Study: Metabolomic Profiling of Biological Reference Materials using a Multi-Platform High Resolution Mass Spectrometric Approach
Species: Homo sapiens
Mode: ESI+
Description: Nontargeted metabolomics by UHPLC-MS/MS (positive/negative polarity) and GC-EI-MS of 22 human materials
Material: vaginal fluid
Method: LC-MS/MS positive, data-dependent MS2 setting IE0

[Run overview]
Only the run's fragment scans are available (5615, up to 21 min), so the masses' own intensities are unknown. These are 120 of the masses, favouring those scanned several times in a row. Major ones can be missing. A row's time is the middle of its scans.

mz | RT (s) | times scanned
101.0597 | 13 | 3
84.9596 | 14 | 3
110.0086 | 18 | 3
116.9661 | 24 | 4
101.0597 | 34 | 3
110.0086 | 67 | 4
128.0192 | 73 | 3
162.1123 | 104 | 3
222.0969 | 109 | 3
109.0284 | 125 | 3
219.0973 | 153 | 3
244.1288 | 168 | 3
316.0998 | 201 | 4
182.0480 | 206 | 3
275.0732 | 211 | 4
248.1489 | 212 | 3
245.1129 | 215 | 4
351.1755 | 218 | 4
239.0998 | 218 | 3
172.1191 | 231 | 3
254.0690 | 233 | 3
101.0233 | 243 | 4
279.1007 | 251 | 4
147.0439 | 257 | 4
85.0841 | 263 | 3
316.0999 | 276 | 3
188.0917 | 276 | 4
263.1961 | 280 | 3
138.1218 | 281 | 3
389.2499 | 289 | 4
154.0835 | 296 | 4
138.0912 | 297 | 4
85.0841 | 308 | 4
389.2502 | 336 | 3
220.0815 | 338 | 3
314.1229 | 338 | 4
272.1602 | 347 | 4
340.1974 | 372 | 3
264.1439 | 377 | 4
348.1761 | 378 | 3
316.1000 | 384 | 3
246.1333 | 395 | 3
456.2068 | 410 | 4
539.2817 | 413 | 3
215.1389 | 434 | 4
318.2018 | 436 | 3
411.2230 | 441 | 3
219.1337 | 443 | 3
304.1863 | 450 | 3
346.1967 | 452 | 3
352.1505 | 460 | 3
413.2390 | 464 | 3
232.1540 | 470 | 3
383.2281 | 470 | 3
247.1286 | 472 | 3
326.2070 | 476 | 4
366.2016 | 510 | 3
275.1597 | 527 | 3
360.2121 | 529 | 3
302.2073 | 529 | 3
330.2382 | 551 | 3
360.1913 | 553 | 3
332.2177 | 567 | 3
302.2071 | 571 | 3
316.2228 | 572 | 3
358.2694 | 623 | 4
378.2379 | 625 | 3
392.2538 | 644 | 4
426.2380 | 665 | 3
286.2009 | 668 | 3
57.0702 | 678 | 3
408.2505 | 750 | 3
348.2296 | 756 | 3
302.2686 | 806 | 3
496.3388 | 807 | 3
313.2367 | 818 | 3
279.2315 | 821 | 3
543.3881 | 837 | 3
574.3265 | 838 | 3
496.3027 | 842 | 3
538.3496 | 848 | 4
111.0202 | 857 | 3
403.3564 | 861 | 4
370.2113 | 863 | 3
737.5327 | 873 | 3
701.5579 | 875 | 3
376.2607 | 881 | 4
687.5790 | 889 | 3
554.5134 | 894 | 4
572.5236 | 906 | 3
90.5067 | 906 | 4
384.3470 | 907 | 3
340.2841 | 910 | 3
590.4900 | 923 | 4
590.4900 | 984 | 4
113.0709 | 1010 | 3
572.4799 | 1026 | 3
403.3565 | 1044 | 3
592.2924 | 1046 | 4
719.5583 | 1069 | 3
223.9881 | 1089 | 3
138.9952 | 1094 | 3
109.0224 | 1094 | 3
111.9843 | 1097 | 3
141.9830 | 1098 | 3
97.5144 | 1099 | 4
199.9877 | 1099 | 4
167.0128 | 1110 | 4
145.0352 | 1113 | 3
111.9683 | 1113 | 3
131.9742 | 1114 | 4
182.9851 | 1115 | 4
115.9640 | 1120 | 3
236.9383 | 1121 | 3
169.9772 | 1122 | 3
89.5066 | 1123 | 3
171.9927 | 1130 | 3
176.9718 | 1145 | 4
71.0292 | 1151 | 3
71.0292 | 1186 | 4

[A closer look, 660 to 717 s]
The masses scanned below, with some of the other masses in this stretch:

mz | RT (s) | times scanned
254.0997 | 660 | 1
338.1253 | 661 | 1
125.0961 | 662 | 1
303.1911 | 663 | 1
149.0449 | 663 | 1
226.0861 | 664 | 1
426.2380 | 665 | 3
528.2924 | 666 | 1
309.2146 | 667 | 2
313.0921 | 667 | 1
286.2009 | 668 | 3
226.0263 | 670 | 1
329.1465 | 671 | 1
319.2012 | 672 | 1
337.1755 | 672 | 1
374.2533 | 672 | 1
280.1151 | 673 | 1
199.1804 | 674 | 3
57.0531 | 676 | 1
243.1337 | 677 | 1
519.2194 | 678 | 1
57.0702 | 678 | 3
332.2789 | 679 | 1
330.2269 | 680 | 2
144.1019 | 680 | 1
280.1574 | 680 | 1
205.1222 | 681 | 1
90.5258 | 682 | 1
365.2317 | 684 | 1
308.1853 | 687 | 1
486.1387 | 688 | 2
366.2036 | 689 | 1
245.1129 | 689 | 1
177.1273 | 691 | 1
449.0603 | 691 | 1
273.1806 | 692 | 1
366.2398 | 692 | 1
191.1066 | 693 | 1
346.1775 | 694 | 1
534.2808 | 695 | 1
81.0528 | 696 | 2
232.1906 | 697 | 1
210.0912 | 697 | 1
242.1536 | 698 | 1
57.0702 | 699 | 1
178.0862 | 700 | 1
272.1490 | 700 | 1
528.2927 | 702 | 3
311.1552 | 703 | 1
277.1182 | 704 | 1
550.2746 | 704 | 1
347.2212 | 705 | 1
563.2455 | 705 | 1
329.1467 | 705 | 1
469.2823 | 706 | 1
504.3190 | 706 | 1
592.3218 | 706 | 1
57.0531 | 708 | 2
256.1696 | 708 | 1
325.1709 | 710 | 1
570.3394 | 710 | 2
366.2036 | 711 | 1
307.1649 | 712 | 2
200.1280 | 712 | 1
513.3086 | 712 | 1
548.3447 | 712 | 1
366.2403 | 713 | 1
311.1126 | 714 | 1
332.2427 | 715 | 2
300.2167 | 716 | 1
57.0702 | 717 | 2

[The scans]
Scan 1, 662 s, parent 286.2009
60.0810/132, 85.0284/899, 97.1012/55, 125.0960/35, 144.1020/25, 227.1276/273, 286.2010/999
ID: Ion formula C15H28NO4+; adduct and structure open. Estimated probability 1.00. Class: Fatty Acyls.
Annotated peaks: 60.0810: C3H10N+; 85.0284: C4H5O2+; 97.1012: C7H13+ (C8H15NO4 lost); 227.1276: C12H19O4+ (C3H9N lost); 286.2010: C15H28NO4+ precursor

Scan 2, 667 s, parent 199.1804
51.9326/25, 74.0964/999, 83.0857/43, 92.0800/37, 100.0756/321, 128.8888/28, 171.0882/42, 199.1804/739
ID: Ion C11H23N2O+, likely [M+H]+ of C11H22N2O; structure open. Estimated probability 0.95. Class: Organic carbonic acids and derivatives.
Candidates for C11H22N2O [M+H]+, with the chance of each: 20% 3-cyclohexyl-1,1-diethylurea, CCN(CC)C(=O)NC1CCCCC1; 80% other
Annotated peaks: 74.0964: C4H12N+ (C7H11NO lost); 83.0857: C6H11+ (C5H12N2O lost); 100.0756: C5H10NO+ (C6H13N lost); 199.1804: C11H23N2O+ precursor

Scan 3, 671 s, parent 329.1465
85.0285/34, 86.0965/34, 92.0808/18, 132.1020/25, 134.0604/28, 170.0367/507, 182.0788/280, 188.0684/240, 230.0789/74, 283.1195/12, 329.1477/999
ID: Best ion formula, uncertain: C16H22N2NaO4+. Another ion of the same compound would help confirm this. Estimated probability 0.90.
Annotated peaks: 85.0285: C4H5O2+; 86.0965: C5H12N+; 132.1020: C6H14NO2+ (C10H8NNaO2 lost); 134.0604: C8H8NO+ (C8H14NNaO3 lost); 170.0367: C11H6O2+•; 182.0788: C7H13NNaO3+ (C9H9NO lost); 188.0684: C9H11NNaO2+ (C7H11NO2 lost); 230.0789: C11H13NNaO3+ (C5H9NO lost); 329.1477: C16H22N2NaO4+ precursor

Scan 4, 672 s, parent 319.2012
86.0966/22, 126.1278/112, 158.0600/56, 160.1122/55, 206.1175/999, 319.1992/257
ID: Ion C18H27N2O3+, likely [M+H]+ of C18H26N2O3; structure open. Estimated probability 0.88. Class: Carboxylic acids and derivatives.
Candidates for C18H26N2O3 [M+H]+, with the chance of each: 10% CC(C)CC1NC(C)(C)N(C(Cc2ccccc2)C(=O)O)C1=O (in silico); 90% other
Annotated peaks: 126.1278: C8H16N+ (C10H11NO3 lost); 158.0600: C10H8NO+ (C8H19NO2 lost); 160.1122: C11H14N+ (C7H13NO3 lost); 206.1175: C12H16NO2+ (C6H11NO lost); 319.1992: C18H27N2O3+ precursor

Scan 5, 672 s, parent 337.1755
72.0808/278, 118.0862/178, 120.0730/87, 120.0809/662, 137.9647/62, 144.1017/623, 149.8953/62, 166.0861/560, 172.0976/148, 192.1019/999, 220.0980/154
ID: Ion C17H25N2O5+, likely [M+H]+ of C17H24N2O5; structure open. Estimated probability 0.95. Class: Carboxylic acids and derivatives.
Candidates for C17H24N2O5 [M+H]+, with the chance of each: 22% CC(O)C(=O)NC(C(=O)NC(Cc1ccccc1)C(=O)O)C(C)C (in silico); 78% other
Annotated peaks: 72.0808: C4H10N+; 118.0862: C5H12NO2+; 120.0809: C8H10N+; 144.1017: C7H14NO2+ (C10H11NO3 lost); 166.0861: C9H12NO2+ (C8H13NO3 lost); 172.0976: C8H14NO3+ (C9H11NO2 lost); 192.1019: C11H14NO2+ (C6H11NO3 lost)

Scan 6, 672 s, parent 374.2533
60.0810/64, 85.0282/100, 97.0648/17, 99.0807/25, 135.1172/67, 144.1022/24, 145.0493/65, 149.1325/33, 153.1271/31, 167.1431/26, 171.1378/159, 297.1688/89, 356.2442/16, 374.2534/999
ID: acylcarnitine; CAR 12:1;O2; C19H35NO6; [M+H]+.
Annotated peaks: 60.0810: C3H10N+; 85.0282: C4H5O2+; 97.0648: C6H9O+; 99.0807: C6H11O+; 135.1172: C10H15+; 144.1022: C7H14NO2+; 145.0493: C6H9O4+; 149.1325: C11H17+; 153.1271: C10H17O+; 167.1431: C11H19O+; 171.1378: C10H19O2+; 297.1688: C16H25O5+; 356.2442: C19H34NO5+ (H2O lost); 374.2534: C19H36NO6+ precursor

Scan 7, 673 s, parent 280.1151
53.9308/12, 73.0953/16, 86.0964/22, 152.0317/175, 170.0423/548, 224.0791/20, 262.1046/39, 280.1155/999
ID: Ion formula C12H19NNaO5+; adduct and structure open. Estimated probability 0.92. Class: Carboxylic acids and derivatives.
Candidates for C12H19NO5 [M+Na]+, with the chance of each: 11% 2-(cyclohexanecarbonylamino)pentanedioic acid, O=C(O)CCC(NC(=O)C1CCCCC1)C(=O)O; 3% 2-(cyclohexanecarbonylamino)-3-methylbutanedioic acid, CC(C(=O)O)C(NC(=O)C1CCCCC1)C(=O)O; 86% other
Annotated peaks: 86.0964: C5H12N+ (C7H7NaO5 lost); 152.0317: C5H7NNaO3+ (C7H12O2 lost); 170.0423: C5H9NNaO4+ (C7H10O lost); 262.1046: C12H17NNaO4+ (H2O lost); 280.1155: C12H19NNaO5+ precursor

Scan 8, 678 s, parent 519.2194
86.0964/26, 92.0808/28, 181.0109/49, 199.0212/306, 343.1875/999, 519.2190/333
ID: Ion C25H36NaO10+, likely [M+Na]+ of C25H36O10; structure open. Estimated probability 0.91.
Annotated peaks: 181.0109: C6H6NaO5+; 199.0212: C6H8NaO6+; 343.1875: C19H28NaO4+ (C6H8O6 lost); 519.2190: C25H36NaO10+ precursor

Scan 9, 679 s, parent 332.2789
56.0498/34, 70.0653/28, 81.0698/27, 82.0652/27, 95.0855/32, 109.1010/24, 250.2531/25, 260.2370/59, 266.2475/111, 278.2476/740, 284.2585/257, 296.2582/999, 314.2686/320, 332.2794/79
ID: Ion C18H38NO4+, likely [M+H]+ of C18H37NO4; structure open. Estimated probability 0.92.
Candidates for C18H37NO4 [M+H]+, with the chance of each: 5% batzellaside A, CCCCCCCCCCC(O)CC1CC(O)C(O)C(CO)N1; 5% CCCCCCCCCCCCC(O)C1NC(CO)C(O)C1O; 90% other
Annotated peaks: 260.2370: C18H30N+; 266.2475: C17H32NO+; 278.2476: C18H32NO+ (3 H2O lost); 284.2585: C17H34NO2+ (CH4O2 lost); 296.2582: C18H34NO2+ (2 H2O lost); 314.2686: C18H36NO3+ (H2O lost); 332.2794: C18H38NO4+ precursor

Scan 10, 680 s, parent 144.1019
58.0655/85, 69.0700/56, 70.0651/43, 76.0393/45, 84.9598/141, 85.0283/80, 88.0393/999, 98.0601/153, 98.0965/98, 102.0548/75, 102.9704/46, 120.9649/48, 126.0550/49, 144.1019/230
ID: Ion formula C7H14NO2+; adduct and structure open. Estimated probability 0.99.
Annotated peaks: 58.0655: C3H8N+ (C4H6O2 lost); 69.0700: C5H9+ (C2H5NO2 lost); 70.0651: C4H8N+ (C3H6O2 lost); 76.0393: C2H6NO2+ (C5H8 lost); 85.0283: C4H5O2+ (C3H9N lost); 88.0393: C3H6NO2+ (C4H8 lost); 98.0601: C5H8NO+ (C2H6O lost); 98.0965: C6H12N+ (CH2O2 lost); 102.0548: C4H8NO2+ (C3H6 lost); 144.1019: C7H14NO2+ precursor

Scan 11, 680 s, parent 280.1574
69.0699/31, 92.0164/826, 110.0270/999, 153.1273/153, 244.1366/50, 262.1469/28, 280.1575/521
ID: Ion C12H26NO4S+; neutral C12H25NO4S, RDBE 1; structure open.
Annotated peaks: 92.0164: C2H6NOS+ (C10H20O3 lost); 110.0270: C2H8NO2S+ (C10H18O2 lost); 153.1273: C10H17O+; 244.1366: C12H22NO2S+ (2 H2O lost); 280.1575: C12H26NO4S+ precursor

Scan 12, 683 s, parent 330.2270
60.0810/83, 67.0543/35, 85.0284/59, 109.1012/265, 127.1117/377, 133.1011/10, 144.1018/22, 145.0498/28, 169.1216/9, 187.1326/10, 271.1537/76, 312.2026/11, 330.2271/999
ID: Ion C17H32NO5+, likely [M+H]+ of C17H31NO5; structure open. Estimated probability 0.90.
Annotated peaks: 60.0810: C3H10N+; 67.0543: C5H7+; 85.0284: C4H5O2+; 109.1012: C8H13+; 127.1117: C8H15O+; 144.1018: C7H14NO2+ (C10H18O3 lost); 145.0498: C6H9O4+ (C11H23NO lost); 271.1537: C14H23O5+ (C3H9N lost); 330.2271: C17H32NO5+ precursor

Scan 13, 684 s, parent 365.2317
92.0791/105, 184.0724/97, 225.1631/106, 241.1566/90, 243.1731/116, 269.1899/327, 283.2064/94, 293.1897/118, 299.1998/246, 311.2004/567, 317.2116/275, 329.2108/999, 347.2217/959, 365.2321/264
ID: Ion formula C21H33O5+; adduct and structure open. Estimated probability 1.00. Class: Steroids and steroid derivatives.
Annotated peaks: 269.1899: C19H25O+; 283.2064: C20H27O+; 293.1897: C21H25O+; 299.1998: C20H27O2+; 311.2004: C21H27O2+ (3 H2O lost); 317.2116: C20H29O3+ (CH4O2 lost); 329.2108: C21H29O3+ (2 H2O lost); 347.2217: C21H31O4+ (H2O lost); 365.2321: C21H33O5+ precursor

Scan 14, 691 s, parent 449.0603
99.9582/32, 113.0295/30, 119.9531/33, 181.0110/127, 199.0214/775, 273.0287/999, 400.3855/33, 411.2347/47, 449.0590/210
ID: Best ion formula, uncertain: C19H19ClNaO9+. Estimated probability 0.73.
Annotated peaks: 181.0110: C6H6NaO5+; 199.0214: C6H8NaO6+; 273.0287: C13H11ClNaO3+ (C6H8O6 lost); 449.0590: C19H19ClNaO9+ precursor

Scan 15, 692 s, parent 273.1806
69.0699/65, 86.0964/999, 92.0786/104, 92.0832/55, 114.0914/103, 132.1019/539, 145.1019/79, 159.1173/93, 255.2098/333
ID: Ion C13H25N2O4+, likely [M+H]+ of C13H24N2O4; structure open. Estimated probability 0.95. Class: Carboxylic acids and derivatives.
Annotated peaks: 69.0699: C5H9+; 86.0964: C5H12N+ (C8H13NO4 lost); 114.0914: C6H12NO+ (C7H13NO3 lost); 132.1019: C6H14NO2+ (C7H11NO2 lost); 145.1019: C11H13+; 159.1173: C12H15+

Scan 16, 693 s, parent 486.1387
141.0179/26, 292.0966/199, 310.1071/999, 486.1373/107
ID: Best ion formula, uncertain: C24H24NO10+. Estimated probability 0.85.
Annotated peaks: 292.0966: C18H14NO3+ (C6H10O7 lost); 310.1071: C18H16NO4+ (C6H8O6 lost); 486.1373: C24H24NO10+ precursor

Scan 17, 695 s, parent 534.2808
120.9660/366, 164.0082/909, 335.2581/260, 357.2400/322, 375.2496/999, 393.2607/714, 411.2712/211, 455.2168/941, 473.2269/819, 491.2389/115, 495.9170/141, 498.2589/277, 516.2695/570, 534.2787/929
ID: Ion C23H46NNaO9P+, likely [M+Na]+ of C23H46NO9P; structure open. Estimated probability 0.94.
Annotated peaks: 164.0082: C2H8NNaO4P+; 335.2581: C21H35O3+; 393.2607: C21H38NaO5+ (C2H8NO4P lost); 411.2712: C21H40NaO6+ (C2H6NO3P lost); 473.2269: C21H39NaO8P+ (C2H7NO lost); 491.2389: C21H41NaO9P+ (C2H5N lost); 516.2695: C23H44NNaO8P+ (H2O lost); 534.2787: C23H46NNaO9P+ precursor

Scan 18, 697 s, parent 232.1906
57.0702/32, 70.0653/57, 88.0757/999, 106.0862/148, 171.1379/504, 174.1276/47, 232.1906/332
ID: Ion C12H26NO3+, likely [M+H]+ of C12H25NO3; structure open. Estimated probability 1.00. Class: Fatty Acyls.
Candidates for C12H25NO3 [M+H]+, with the chance of each: 41% N,N-bis(2-hydroxyethyl)octanamide, CCCCCCCC(=O)N(CCO)CCO; 20% 2-(2-hydroxyethylamino)ethyl octanoate, CCCCCCCC(=O)OCCNCCO; 39% other
Annotated peaks: 70.0653: C4H8N+ (C8H18O3 lost); 88.0757: C4H10NO+ (C8H16O2 lost); 106.0862: C4H12NO2+ (C8H14O lost); 171.1379: C10H19O2+ (C2H7NO lost); 232.1906: C12H26NO3+ precursor

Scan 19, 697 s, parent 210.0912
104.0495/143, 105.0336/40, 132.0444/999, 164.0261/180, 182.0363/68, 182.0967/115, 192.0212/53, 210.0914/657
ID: Ion C14H12NO+, likely [M+H]+ of C14H11NO; structure open. Estimated probability 0.86.
Annotated peaks: 104.0495: C7H6N+ (C7H6O lost); 132.0444: C8H6NO+ (C6H6 lost); 182.0967: C13H12N+ (CO lost); 210.0914: C14H12NO+ precursor

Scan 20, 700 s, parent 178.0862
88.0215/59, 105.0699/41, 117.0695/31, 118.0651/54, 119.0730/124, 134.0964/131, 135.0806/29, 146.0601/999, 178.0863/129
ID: Ion C10H12NO2+, likely [M+H]+ of C10H11NO2; structure open. Estimated probability 0.88.
Candidates for C10H11NO2 [M+H]+, with the chance of each: 41% methyl 2,3-dihydroindole-1-carboxylate, COC(=O)N1CCc2ccccc21; 3% 4-methoxy-3,4-dihydro-2H-isoquinolin-1-one, COC1CNC(=O)c2ccccc21; 56% other
Annotated peaks: 105.0699: C8H9+ (C2H3NO2 lost); 118.0651: C8H8N+ (C2H4O2 lost); 119.0730: C8H9N+•; 134.0964: C9H12N+ (CO2 lost); 146.0601: C9H8NO+ (CH4O lost); 178.0863: C10H12NO2+ precursor

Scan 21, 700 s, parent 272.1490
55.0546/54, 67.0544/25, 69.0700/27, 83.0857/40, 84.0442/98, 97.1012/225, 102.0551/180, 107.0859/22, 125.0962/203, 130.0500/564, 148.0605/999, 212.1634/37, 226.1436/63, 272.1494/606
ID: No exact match. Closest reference: 3-hydroxylauroyl glutamic acid, CCCCCCCCCC(O)CC(=O)NC(CCC(=O)O)C(=O)O ([M+H-H2O]+ 328.2118), shifted by -56.0626 (-C4H8). 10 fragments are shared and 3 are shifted. Ion formula C13H22NO5+. The link is tentative.
Annotated peaks: 55.0546: C4H7+; 67.0544: C5H7+; 69.0700: C5H9+; 83.0857: C6H11+ (C7H11NO5 lost); 84.0442: C4H6NO+ (C9H16O4 lost); 97.1012: C7H13+ (C6H9NO5 lost); 102.0551: C4H8NO2+ (C9H14O3 lost); 107.0859: C8H11+ (C5H11NO5 lost); 125.0962: C8H13O+ (C5H9NO4 lost); 130.0500: C5H8NO3+ (C8H14O2 lost); 148.0605: C5H10NO4+ (C8H12O lost); 226.1436: C12H20NO3+ (CH2O2 lost); 272.1494: C13H22NO5+ precursor

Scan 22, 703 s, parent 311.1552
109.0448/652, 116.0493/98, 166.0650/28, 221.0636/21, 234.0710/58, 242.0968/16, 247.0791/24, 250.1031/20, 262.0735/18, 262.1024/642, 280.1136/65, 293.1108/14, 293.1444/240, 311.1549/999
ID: Tentative: N-desmethyl-citalopram (C19H19FN2O, [M+H]+), CNCCCC1(c2ccc(F)cc2)OCc2cc(C#N)ccc21, or a close isomer.
Annotated peaks: 109.0448: C7H6F+; 166.0650: C12H8N+ (C7H12FNO lost); 234.0710: C16H9FN+; 242.0968: C15H13FNO+ (C4H7N lost); 250.1031: C17H13FN+ (C2H7NO lost); 262.1024: C18H13FN+; 293.1444: C19H18FN2+ (H2O lost); 311.1549: C19H20FN2O+ precursor

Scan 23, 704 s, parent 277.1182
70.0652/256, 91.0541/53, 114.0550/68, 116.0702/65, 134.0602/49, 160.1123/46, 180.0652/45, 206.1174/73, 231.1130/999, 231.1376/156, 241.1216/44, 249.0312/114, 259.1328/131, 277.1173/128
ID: Best ion formula, uncertain: C14H17N2O4+. Estimated probability 0.86.
Annotated peaks: 70.0652: C4H8N+; 91.0541: C7H7+ (C7H10N2O4 lost); 114.0550: C5H8NO2+ (C9H9NO2 lost); 116.0702: C5H10NO2+ (C9H7NO2 lost); 134.0602: C8H8NO+ (C6H9NO3 lost); 160.1123: C11H14N+ (C3H3NO4 lost); 180.0652: C9H10NO3+ (C5H7NO lost); 206.1174: C12H16NO2+ (C2HNO2 lost); 231.1130: C13H15N2O2+ (CH2O2 lost); 277.1173: C14H17N2O4+ precursor

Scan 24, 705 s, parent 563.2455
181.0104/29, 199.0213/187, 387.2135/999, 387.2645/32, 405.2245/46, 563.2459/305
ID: Ion C27H40NaO11+, likely [M+Na]+ of C27H40O11; structure open. Estimated probability 0.97.
Candidates for C27H40O11 [M+Na]+, with the chance of each: 16% Tetrahydroaldosterone-3-glucuronide, CC12CCC(OC3OC(C(=O)O)C(O)C(O)C3O)CC1CCC1C2C2CC3(C(O)O2)C(C(=O)CO)CCC13; 12% CC12CCC(O)CC1CCC1C2C(=O)CC2(C)C1CCC2(O)C(=O)COC1OC(C(=O)O)C(O)C(O)C1O; 72% other
Annotated peaks: 199.0213: C6H8NaO6+; 387.2135: C21H32NaO5+ (C6H8O6 lost); 405.2245: C21H34NaO6+ (C6H6O5 lost); 563.2459: C27H40NaO11+ precursor

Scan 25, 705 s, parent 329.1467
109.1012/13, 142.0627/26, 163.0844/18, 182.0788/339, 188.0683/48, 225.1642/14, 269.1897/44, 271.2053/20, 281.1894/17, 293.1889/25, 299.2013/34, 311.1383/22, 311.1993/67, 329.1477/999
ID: Ion C16H22N2NaO4+, likely [M+Na]+ of C16H22N2O4; structure open. Estimated probability 0.99. Class: Carboxylic acids and derivatives.
Annotated peaks: 142.0627: C8H9NNa+ (C8H13NO4 lost); 163.0844: C7H12N2NaO+ (C9H10O3 lost); 182.0788: C7H13NNaO3+ (C9H9NO lost); 188.0683: C9H11NNaO2+ (C7H11NO2 lost); 329.1477: C16H22N2NaO4+ precursor

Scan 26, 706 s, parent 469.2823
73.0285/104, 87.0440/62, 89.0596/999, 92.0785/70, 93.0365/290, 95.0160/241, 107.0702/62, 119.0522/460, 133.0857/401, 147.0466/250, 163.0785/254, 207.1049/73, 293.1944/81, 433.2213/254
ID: Small ions: 133.0857 C6H13O3+, 107.0702 C4H11O3+, 89.0596 C4H9O2+, 87.0440 C4H7O2+, 73.0285 C3H5O2+. Often a marker: 133.0857 (polyethylene glycol unit), 89.0596 (polyethylene glycol unit); isomers are possible. Formula candidates: C22H45O8S+ 0.11.

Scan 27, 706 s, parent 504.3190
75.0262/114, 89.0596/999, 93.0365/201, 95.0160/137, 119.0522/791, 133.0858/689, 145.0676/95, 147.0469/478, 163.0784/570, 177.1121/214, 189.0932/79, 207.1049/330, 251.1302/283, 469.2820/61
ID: Small ions: 133.0858 C6H13O3+, 89.0596 C4H9O2+. Often a marker: 133.0858 (polyethylene glycol unit), 89.0596 (polyethylene glycol unit); isomers are possible.

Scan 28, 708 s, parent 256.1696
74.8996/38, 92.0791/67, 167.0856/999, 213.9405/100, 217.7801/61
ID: Ion formula C17H22NO+; adduct and structure open. Estimated probability 0.96. Class: Benzene and substituted derivatives.
Annotated peaks: 167.0856: C13H11+ (C4H11NO lost)

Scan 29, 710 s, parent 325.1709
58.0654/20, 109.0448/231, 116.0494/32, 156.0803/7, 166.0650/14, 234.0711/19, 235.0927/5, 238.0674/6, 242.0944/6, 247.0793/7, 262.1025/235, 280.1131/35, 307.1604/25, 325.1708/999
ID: C20H21FN2O, seen as [M+H]+. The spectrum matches Citalopram, CN(C)CCCC1(c2ccc(F)cc2)OCc2cc(C#N)ccc21 (MSI level 2). Class: Benzene and substituted derivatives.
Annotated peaks: 58.0654: C3H8N+ dimethyliminium; 109.0448: C7H6F+ fluorobenzyl; 116.0494: C8H6N+; 156.0803: C11H10N+ (C9H12FNO lost); 166.0650: C12H8N+ (C8H14FNO lost); 262.1025: C18H13FN+; 280.1131: C18H15FNO+ (C2H7N lost); 307.1604: C20H20FN2+ (H2O lost); 325.1708: C20H22FN2O+ precursor

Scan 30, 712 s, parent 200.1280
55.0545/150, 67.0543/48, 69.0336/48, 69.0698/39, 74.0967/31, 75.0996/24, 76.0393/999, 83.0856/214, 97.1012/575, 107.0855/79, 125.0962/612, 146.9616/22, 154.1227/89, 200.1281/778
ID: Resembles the [M+H]+ spectrum of *N=CC(=O)O with * = one 8:1 acyl chain (m/z 198.1125); the precursor differs by +H2. 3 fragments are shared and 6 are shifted. Ion C10H18NO3+, neutral C10H17NO3. The formula is firmer than the structure.
Annotated peaks: 55.0545: C4H7+ (C6H11NO3 lost); 67.0543: C5H7+ (C5H11NO3 lost); 69.0698: C5H9+ (C5H9NO3 lost); 76.0393: C2H6NO2+ (C8H12O lost); 83.0856: C6H11+ (C4H7NO3 lost); 97.1012: C7H13+ (C3H5NO3 lost); 107.0855: C8H11+ (C2H7NO3 lost); 125.0962: C8H13O+ (C2H5NO2 lost); 154.1227: C9H16NO+ (CH2O2 lost); 200.1281: C10H18NO3+ precursor

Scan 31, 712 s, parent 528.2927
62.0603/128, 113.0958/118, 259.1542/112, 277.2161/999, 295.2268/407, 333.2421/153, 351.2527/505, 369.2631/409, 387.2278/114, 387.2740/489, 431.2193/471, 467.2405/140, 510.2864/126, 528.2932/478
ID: Losses from the precursor: C2H8NO4P to 387.2740. Formula candidates: C23H47NO10P+ 0.51; C28H43NNaO7+ 0.12. If C23H47NO10P+: fragment formulas: 467.2405 C21H40O9P+, 431.2193 C21H36O7P+, 387.2740 C21H39O6+, 369.2631 C21H37O5+, 351.2527 C21H35O4+, 333.2421 C21H33O3+, 295.2268 C18H31O3+, 277.2161 C18H29O2+, 259.1542 C13H23O5+, 113.0958 C7H13O+, 62.0603 C2H8NO+.

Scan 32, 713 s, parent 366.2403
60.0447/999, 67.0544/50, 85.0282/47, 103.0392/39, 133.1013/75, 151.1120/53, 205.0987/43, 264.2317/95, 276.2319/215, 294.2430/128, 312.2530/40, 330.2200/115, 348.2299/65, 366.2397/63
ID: Losses from the precursor: 2 H2O to 330.2200. Small ions: 151.1120 C10H15O+, 133.1013 C10H13+, 67.0544 C5H7+, 60.0447 C2H6NO+. Formula candidates: C17H37NO5P+ 0.33.

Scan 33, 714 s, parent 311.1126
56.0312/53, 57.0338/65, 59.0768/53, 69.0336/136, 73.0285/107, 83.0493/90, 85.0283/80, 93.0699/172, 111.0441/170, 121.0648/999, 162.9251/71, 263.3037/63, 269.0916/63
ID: Ion formula C15H19O7+; adduct and structure open. Estimated probability 0.98.
Annotated peaks: 57.0338: C3H5O+; 69.0336: C4H5O+; 73.0285: C3H5O2+; 83.0493: C5H7O+; 85.0283: C4H5O2+; 93.0699: C7H9+; 111.0441: C6H7O2+; 121.0648: C8H9O+ (C7H10O6 lost)

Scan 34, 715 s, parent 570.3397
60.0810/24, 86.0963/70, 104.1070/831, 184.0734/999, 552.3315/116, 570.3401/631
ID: Tentatively the lipid LPC 18:1;O3 (C26H52NO10P, [M+H]+). Estimated probability 0.95.
Annotated peaks: 86.0963: C5H12N+; 104.1070: C5H14NO+; 184.0734: C5H15NO4P+; 570.3401: C26H53NO10P+ precursor

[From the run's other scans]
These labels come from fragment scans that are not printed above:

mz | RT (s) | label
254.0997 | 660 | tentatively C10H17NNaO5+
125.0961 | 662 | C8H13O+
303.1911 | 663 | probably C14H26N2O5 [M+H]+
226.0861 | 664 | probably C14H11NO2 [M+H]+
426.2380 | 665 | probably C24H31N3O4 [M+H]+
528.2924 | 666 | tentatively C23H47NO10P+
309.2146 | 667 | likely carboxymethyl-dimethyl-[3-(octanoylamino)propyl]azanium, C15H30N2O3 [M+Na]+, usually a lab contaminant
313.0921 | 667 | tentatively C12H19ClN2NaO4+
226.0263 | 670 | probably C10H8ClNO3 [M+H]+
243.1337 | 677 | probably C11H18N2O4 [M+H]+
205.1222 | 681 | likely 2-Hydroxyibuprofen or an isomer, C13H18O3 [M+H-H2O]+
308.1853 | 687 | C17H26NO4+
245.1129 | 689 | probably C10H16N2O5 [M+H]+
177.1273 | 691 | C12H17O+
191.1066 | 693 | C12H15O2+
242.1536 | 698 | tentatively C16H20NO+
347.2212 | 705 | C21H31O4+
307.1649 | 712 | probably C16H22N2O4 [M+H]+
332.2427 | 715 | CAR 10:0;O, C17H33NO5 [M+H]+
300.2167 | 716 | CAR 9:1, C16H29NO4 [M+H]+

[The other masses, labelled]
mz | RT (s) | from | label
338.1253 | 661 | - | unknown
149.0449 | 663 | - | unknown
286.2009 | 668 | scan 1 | C15H28NO4+
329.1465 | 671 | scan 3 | tentatively C16H22N2NaO4+
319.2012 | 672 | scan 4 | probably C18H26N2O3 [M+H]+
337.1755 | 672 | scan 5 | probably C17H24N2O5 [M+H]+
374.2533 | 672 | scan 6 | CAR 12:1;O2, C19H35NO6 [M+H]+
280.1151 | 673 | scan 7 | C12H19NNaO5+
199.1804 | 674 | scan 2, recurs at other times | probably C11H22N2O [M+H]+ (perhaps background, or a peak's tail)
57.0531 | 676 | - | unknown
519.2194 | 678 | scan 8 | probably C25H36O10 [M+Na]+
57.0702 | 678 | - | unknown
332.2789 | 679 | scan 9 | probably C18H37NO4 [M+H]+
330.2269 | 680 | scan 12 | probably C17H31NO5 [M+H]+
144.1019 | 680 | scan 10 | C7H14NO2+
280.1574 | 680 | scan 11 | C12H26NO4S+
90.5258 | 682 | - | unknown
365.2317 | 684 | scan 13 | C21H33O5+
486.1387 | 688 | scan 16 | tentatively C24H24NO10+
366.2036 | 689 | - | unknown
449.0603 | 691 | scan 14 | tentatively C19H19ClNaO9+
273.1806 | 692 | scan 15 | probably C13H24N2O4 [M+H]+
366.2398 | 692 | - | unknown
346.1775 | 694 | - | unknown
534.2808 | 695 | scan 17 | probably C23H46NO9P [M+Na]+
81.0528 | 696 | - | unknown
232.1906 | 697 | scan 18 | probably C12H25NO3 [M+H]+
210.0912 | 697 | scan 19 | probably C14H11NO [M+H]+
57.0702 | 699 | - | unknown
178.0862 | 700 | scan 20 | probably C10H11NO2 [M+H]+
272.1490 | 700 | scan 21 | C13H22NO5+
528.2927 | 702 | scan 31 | unknown
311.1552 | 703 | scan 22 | tentatively N-desmethyl-citalopram or an isomer, C19H19FN2O [M+H]+
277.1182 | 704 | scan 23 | tentatively C14H17N2O4+
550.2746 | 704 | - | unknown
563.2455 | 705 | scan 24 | probably C27H40O11 [M+Na]+
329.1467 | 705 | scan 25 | probably C16H22N2O4 [M+Na]+
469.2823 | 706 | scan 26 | unknown
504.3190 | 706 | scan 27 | unknown
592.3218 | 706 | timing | probably [M+Na]+ of the molecule that gives 570.3394 (tentatively LPC 18:1;O3)
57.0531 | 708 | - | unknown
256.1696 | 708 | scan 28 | C17H22NO+
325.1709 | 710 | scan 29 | putatively Citalopram, C20H21FN2O [M+H]+
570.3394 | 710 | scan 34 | tentatively LPC 18:1;O3, C26H52NO10P [M+H]+
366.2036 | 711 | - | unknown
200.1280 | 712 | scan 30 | probably C10H17NO3 [M+H]+
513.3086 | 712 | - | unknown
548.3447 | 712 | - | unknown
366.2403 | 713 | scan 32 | unknown
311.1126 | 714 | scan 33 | C15H19O7+
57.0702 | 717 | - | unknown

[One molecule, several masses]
- At 710 s, 2 masses probably come from one molecule, tentatively LPC 18:1;O3 (C26H52NO10P): 570.3394 [M+H]+ and 592.3218 [M+Na]+.